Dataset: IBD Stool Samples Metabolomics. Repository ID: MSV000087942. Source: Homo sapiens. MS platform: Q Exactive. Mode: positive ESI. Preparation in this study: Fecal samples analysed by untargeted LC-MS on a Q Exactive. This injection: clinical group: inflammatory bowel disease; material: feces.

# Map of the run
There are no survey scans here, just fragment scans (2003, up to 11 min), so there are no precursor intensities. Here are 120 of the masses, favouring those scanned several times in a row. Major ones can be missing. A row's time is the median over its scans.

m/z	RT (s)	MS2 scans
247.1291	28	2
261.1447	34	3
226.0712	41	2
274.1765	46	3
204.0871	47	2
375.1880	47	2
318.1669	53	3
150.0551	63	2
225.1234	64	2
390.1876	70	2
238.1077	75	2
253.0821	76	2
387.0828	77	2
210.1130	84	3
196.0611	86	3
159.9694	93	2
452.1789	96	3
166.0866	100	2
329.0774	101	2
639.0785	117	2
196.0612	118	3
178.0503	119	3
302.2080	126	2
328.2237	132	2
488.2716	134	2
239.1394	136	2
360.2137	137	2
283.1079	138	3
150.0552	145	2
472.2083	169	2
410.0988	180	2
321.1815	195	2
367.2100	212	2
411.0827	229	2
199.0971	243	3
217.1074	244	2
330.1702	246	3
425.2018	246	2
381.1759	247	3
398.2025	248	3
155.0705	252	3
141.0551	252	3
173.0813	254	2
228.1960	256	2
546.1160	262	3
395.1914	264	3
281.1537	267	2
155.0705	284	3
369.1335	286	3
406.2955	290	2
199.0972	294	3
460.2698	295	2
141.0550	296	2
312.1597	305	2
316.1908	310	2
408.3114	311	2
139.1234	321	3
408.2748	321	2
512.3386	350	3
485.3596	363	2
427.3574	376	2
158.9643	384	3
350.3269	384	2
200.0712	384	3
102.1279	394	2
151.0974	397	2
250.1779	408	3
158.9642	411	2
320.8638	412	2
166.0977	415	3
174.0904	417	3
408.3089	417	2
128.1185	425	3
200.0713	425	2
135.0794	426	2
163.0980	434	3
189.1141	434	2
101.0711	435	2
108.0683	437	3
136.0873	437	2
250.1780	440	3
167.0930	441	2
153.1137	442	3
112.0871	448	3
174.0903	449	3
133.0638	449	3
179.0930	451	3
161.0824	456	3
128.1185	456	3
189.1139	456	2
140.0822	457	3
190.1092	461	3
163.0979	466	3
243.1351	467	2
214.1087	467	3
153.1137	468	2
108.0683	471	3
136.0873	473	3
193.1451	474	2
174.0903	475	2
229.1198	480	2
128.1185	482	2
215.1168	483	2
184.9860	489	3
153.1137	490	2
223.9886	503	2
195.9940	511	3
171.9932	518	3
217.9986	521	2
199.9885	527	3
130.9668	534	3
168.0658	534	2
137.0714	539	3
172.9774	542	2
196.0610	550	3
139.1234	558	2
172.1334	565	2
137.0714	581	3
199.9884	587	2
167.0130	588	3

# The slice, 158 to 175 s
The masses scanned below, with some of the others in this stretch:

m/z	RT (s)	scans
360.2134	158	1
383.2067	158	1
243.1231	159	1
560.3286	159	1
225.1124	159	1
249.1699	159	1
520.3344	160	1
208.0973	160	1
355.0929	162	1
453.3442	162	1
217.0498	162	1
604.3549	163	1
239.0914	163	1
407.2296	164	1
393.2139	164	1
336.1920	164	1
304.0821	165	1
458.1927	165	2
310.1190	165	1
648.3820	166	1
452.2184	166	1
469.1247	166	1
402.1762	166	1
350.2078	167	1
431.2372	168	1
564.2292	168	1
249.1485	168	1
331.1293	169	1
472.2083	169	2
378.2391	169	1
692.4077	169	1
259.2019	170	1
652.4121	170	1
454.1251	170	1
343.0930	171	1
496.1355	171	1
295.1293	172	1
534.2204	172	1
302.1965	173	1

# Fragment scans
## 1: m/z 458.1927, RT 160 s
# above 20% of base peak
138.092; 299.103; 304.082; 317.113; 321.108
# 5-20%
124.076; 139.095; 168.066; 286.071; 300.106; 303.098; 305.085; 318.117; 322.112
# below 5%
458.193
Ion formula probably C23H28N3O7+.
Peaks: 124.076: C7H10NO+ | 138.092: C8H12NO+ | 168.066: C8H10NO3+ | 286.071: C15H12NO5+ (loss of C8H16N2O2) | 299.103: C16H15N2O4+ (loss of C7H13NO3) | 303.098: C15H15N2O5+ (loss of C8H13NO2) | 304.082: C15H14NO6+ (loss of C8H14N2O) | 317.113: C16H17N2O5+ (loss of C7H11NO2) | 321.108: C15H17N2O6+ (loss of C8H11NO) | 458.193: precursor

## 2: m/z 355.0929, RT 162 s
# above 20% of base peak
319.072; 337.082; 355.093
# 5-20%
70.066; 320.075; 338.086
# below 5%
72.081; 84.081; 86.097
Formula only (level 4): C18H14N2O6, [M+H]+.
Peaks: 70.066: C4H8N+ | 319.072: C18H11N2O4+ (loss of 2 H2O) | 337.082: C18H13N2O5+ (loss of H2O) | 355.093: precursor

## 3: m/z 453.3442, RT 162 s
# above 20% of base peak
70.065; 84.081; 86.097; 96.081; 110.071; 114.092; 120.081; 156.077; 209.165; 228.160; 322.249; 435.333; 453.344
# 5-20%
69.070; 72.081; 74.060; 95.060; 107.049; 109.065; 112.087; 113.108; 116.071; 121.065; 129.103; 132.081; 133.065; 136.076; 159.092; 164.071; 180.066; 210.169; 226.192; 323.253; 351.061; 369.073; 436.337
Ion formula probably C24H45N4O4+.
Peaks: 69.070: C5H9+ | 70.065: C4H8N+ | 72.081: C4H10N+ | 74.060: C3H8NO+ | 84.081: C5H10N+ | 86.097: C5H12N+ | 95.060: C5H7N2+ | 96.081: C6H10N+ | 107.049: C7H7O+ | 109.065: C7H9O+ | 110.071: C5H8N3+ | 112.087: C5H10N3+ | 113.108: C6H13N2+ | 114.092: C6H12NO+ | 116.071: C5H10NO2+ | 120.081: C8H10N+ | 121.065: C8H9O+ | 129.103: C6H13N2O+ | 132.081: C9H10N+ | 133.065: C9H9O+ | 136.076: C8H10NO+ | 156.077: C6H10N3O2+ | 159.092: C10H11N2+ | 164.071: C9H10NO2+ | 180.066: C9H10NO3+ | 209.165: C12H21N2O+ | 226.192: C12H24N3O+ | 228.160: C12H22NO3+ | 322.249: C18H32N3O2+ (loss of C6H13NO2) | 435.333: C24H43N4O3+ (loss of H2O) | 453.344: precursor

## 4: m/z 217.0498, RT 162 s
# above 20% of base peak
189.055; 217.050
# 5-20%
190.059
Ion formula probably C12H9O4+.
Peaks: 189.055: C11H9O3+ (loss of CO) | 217.050: precursor

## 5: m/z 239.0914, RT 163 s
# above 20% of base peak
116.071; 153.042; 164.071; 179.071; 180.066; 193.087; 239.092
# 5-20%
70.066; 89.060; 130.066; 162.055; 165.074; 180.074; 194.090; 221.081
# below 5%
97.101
Ion C12H15O5+, likely [M+H]+ of C12H14O5; structure open.
Peaks: 89.060: C4H9O2+ (loss of C8H6O3) | 179.071: C10H11O3+ (loss of C2H4O2) | 193.087: C11H13O3+ (loss of CH2O2) | 221.081: C12H13O4+ (loss of H2O) | 239.092: precursor
Ranked candidates for C12H14O5 [M+H]+: 3-(4-methoxyphenyl)pentanedioic acid, COc1ccc(C(CC(=O)O)CC(=O)O)cc1 21% | 3-carboxy-4-methyl-5-propylene-2-furanpropanoic acid, CC=Cc1oc(CCC(=O)O)c(C(=O)O)c1C 9% | 3,4-dimethyl-5-carboxyethyl-2-furanacrylic acid, Cc1c(C=CC(=O)O)oc(CCC(=O)O)c1C 7% | not listed 63%

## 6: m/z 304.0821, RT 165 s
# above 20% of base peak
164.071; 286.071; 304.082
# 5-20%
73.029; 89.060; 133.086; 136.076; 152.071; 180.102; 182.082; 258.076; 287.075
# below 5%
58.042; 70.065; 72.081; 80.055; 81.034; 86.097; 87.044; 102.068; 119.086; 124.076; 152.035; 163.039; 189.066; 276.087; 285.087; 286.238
Ion C15H14NO6+, likely [M+H]+ of C15H13NO6; structure open.
Peaks: 70.065: C4H8N+ | 73.029: C3H5O2+ | 81.034: C5H5O+ | 87.044: C4H7O2+ | 119.086: C9H11+ (loss of C6H3NO6) | 124.076: C7H10NO+ (loss of C8H4O5) | 136.076: C8H10NO+ (loss of C7H4O5) | 152.035: C7H6NO3+ (loss of C8H8O3) | 152.071: C8H10NO2+ (loss of C7H4O4) | 163.039: C9H7O3+ (loss of C6H7NO3) | 164.071: C9H10NO2+ (loss of C6H4O4) | 258.076: C14H12NO4+ (loss of CH2O2) | 276.087: C14H14NO5+ (loss of CO) | 286.071: C15H12NO5+ (loss of H2O) | 304.082: precursor

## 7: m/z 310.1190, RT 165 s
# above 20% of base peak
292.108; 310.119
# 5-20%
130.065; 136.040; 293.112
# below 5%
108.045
Ion C17H16N3O3+, likely [M+H]+ of C17H15N3O3; structure open.
Peaks: 108.045: C6H6NO+ | 130.065: C9H8N+ (loss of C8H8N2O3) | 136.040: C7H6NO2+ (loss of C10H10N2O) | 292.108: C17H14N3O2+ (loss of H2O) | 310.119: precursor

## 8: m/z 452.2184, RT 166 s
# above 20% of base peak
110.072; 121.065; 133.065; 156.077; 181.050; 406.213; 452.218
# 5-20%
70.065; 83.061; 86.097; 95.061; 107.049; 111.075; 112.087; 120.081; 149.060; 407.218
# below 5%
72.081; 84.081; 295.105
Formula only (level 4): C25H29N3O5, [M+H]+.
Peaks: 70.065: C4H8N+ | 72.081: C4H10N+ | 83.061: C4H7N2+ | 84.081: C5H10N+ | 86.097: C5H12N+ | 95.061: C5H7N2+ | 107.049: C7H7O+ | 110.072: C5H8N3+ | 112.087: C5H10N3+ | 120.081: C8H10N+ | 121.065: C8H9O+ | 133.065: C9H9O+ | 149.060: C9H9O2+ | 156.077: C6H10N3O2+ | 181.050: C9H9O4+ | 406.213: C24H28N3O3+ (loss of CH2O2) | 452.218: precursor

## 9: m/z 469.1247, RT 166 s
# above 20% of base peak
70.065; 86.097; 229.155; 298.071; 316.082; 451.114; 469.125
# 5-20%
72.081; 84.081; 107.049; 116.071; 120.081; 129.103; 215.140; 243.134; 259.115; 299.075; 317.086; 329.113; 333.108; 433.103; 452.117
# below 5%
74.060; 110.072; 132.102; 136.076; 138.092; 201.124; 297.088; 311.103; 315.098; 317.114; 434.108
Losses from the precursor: H2O to 451.114, 2 H2O to 433.103. By mass alone: 129.103 C6H13N2O+, 120.081 C8H10N+, 116.071 C5H10NO2+, 107.049 C7H7O+, 86.097 C5H12N+, 84.081 C5H10N+, 72.081 C4H10N+, 70.065 C4H8N+. Formula candidates: C15H25N4O11S+ 0.10.

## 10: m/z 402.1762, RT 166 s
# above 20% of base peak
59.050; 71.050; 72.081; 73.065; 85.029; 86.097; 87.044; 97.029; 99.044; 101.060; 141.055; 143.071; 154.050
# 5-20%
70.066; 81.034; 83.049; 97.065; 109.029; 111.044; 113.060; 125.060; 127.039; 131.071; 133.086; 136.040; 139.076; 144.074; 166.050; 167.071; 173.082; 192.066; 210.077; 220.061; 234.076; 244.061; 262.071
Ion formula probably C18H28NO9+.
Peaks: 59.050: C3H7O+ | 71.050: C4H7O+ | 73.065: C4H9O+ | 81.034: C5H5O+ | 83.049: C5H7O+ | 85.029: C4H5O2+ | 87.044: C4H7O2+ | 97.029: C5H5O2+ | 97.065: C6H9O+ | 99.044: C5H7O2+ | 101.060: C5H9O2+ | 109.029: C6H5O2+ | 111.044: C6H7O2+ | 113.060: C6H9O2+ | 125.060: C7H9O2+ | 127.039: C6H7O3+ | 131.071: C6H11O3+ | 133.086: C6H13O3+ | 139.076: C8H11O2+ | 141.055: C7H9O3+ | 143.071: C7H11O3+ | 154.050: C7H8NO3+ | 166.050: C8H8NO3+ | 167.071: C9H11O3+ | 173.082: C8H13O4+ | 192.066: C10H10NO3+ | 210.077: C10H12NO4+ (loss of C8H16O5) | 220.061: C11H10NO4+

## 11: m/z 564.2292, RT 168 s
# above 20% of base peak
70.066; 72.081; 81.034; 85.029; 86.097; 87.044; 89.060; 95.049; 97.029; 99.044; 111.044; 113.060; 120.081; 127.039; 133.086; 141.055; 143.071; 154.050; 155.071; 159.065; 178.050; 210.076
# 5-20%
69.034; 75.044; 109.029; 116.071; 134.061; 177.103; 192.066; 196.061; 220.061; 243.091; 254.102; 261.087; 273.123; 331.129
Ion formula probably C24H38NO14+.
Peaks: 69.034: C4H5O+ | 70.066: C4H8N+ | 72.081: C4H10N+ | 75.044: C3H7O2+ | 81.034: C5H5O+ | 85.029: C4H5O2+ | 86.097: C5H12N+ | 87.044: C4H7O2+ | 89.060: C4H9O2+ | 95.049: C6H7O+ | 97.029: C5H5O2+ | 99.044: C5H7O2+ | 109.029: C6H5O2+ | 111.044: C6H7O2+ | 113.060: C6H9O2+ | 116.071: C5H10NO2+ | 120.081: C8H10N+ | 127.039: C6H7O3+ | 133.086: C6H13O3+ | 134.061: C8H8NO+ | 141.055: C7H9O3+ | 143.071: C7H11O3+ | 154.050: C7H8NO3+ | 155.071: C8H11O3+ | 159.065: C7H11O4+ | 178.050: C9H8NO3+ | 192.066: C10H10NO3+ | 196.061: C9H10NO4+ | 210.076: C10H12NO4+ | 220.061: C11H10NO4+ | 254.102: C12H16NO5+

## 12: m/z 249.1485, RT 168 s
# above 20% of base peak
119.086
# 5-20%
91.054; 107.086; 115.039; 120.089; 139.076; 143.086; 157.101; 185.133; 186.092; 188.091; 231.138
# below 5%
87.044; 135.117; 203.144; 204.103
Ion formula C15H21O3+; adduct and structure open.
Peaks: 87.044: C4H7O2+ (loss of C11H14O) | 91.054: C7H7+ (loss of C8H14O3) | 107.086: C8H11+ (loss of C7H10O3) | 115.039: C5H7O3+ (loss of C10H14) | 119.086: C9H11+ (loss of C6H10O3) | 135.117: C10H15+ (loss of C5H6O3) | 139.076: C8H11O2+ (loss of C7H10O) | 143.086: C11H11+ (loss of C4H10O3) | 157.101: C12H13+ (loss of C3H8O3) | 185.133: C14H17+ (loss of CH2O2 + H2O) | 203.144: C14H19O+ (loss of CH2O2) | 231.138: C15H19O2+ (loss of H2O)

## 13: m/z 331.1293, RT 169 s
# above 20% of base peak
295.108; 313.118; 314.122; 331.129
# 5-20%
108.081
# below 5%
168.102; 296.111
Ion formula C17H19N2O5+; adduct and structure open.
Peaks: 108.081: C7H10N+ | 168.102: C9H14NO2+ (loss of C8H5NO3) | 295.108: C17H15N2O3+ (loss of 2 H2O) | 313.118: C17H17N2O4+ (loss of H2O) | 331.129: precursor

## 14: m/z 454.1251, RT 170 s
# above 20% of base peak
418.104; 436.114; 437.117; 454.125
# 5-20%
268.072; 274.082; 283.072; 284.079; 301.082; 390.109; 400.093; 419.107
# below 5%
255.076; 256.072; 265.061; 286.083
Formula only (level 4): ion C22H20N3O8+; adduct uncertain.
Peaks: 255.076: C14H11N2O3+ (loss of C8H9NO5) | 256.072: C13H10N3O3+ (loss of C9H10O5) | 265.061: C15H9N2O3+ (loss of C7H11NO5) | 268.072: C14H10N3O3+ (loss of C8H10O5) | 274.082: C13H12N3O4+ (loss of C9H8O4) | 283.072: C15H11N2O4+ (loss of C7H9NO4) | 286.083: C14H12N3O4+ (loss of C8H8O4) | 301.082: C15H13N2O5+ (loss of C7H7NO3) | 390.109: C21H16N3O5+ (loss of CH2O2 + H2O) | 400.093: C22H14N3O5+ (loss of 3 H2O) | 418.104: C22H16N3O6+ (loss of 2 H2O) | 436.114: C22H18N3O7+ (loss of H2O) | 454.125: precursor

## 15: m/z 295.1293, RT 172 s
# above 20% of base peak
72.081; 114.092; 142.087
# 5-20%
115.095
Ion C14H19N2O5+, likely [M+H]+ of C14H18N2O5; structure open.
Peaks: 72.081: C4H10N+ | 114.092: C6H12NO+ (loss of C8H7NO4) | 142.087: C7H12NO2+ (loss of C7H7NO3)
Ranked candidates for C14H18N2O5 [M+H]+: CC(=O)NC(C(=O)Nc1ccc(O)c(C(=O)O)c1)C(C)C 10% | not listed 90%

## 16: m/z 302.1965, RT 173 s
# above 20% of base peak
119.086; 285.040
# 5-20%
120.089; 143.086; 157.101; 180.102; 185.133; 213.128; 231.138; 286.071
Ion C15H28NO5+, likely [M+NH4]+ of C15H24O5; structure open.
Peaks: 119.086: C9H11+ | 143.086: C11H11+ | 157.101: C12H13+ | 185.133: C14H17+ | 213.128: C15H17O+ | 231.138: C15H19O2+

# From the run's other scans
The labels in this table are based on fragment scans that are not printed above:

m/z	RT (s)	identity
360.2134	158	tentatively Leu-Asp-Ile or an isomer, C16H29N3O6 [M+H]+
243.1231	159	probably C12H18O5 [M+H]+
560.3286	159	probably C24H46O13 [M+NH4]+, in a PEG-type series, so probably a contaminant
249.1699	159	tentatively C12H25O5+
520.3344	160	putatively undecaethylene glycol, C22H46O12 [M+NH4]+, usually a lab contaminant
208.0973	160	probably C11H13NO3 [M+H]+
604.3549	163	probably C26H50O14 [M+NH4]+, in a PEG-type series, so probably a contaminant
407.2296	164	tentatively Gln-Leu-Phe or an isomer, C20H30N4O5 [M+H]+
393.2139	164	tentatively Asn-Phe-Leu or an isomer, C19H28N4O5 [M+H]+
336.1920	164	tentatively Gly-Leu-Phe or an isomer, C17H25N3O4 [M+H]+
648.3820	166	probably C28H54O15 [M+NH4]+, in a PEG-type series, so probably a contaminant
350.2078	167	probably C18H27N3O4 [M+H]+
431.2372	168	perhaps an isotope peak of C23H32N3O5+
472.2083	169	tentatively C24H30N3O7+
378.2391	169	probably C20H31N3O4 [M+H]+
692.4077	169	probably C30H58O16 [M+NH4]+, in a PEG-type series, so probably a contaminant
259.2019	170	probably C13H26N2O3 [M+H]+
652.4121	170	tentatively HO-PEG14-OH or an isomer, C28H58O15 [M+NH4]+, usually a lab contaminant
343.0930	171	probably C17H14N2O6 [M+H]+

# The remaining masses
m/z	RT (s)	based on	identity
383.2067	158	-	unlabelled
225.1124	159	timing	probably [M+H-H2O]+ of the molecule that gives 243.1231 (C12H18O5)
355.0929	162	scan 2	probably C18H14N2O6 [M+H]+
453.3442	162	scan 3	tentatively C24H45N4O4+
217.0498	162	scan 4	tentatively C12H9O4+
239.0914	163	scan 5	probably C12H14O5 [M+H]+
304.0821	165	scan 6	probably C15H13NO6 [M+H]+
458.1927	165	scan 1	tentatively C23H28N3O7+
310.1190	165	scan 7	probably C17H15N3O3 [M+H]+
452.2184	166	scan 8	probably C25H29N3O5 [M+H]+
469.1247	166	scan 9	unlabelled
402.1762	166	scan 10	tentatively C18H28NO9+
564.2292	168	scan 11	tentatively C24H38NO14+
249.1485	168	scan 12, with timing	probably [M+H-2H2O]+ of the molecule that gives 302.1965 (C15H24O5)
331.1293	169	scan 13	C17H19N2O5+
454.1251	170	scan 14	C22H20N3O8+
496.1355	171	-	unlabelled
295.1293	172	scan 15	probably C14H18N2O5 [M+H]+
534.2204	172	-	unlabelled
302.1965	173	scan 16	probably C15H24O5 [M+NH4]+

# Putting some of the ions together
- At 159 s, 2 masses probably come from one molecule, C12H18O5: 243.1231 [M+H]+ and 225.1124 [M+H-H2O]+.
- At 173 s, 2 masses probably come from one molecule, C15H24O5: 302.1965 [M+NH4]+ and 249.1485 [M+H-2H2O]+.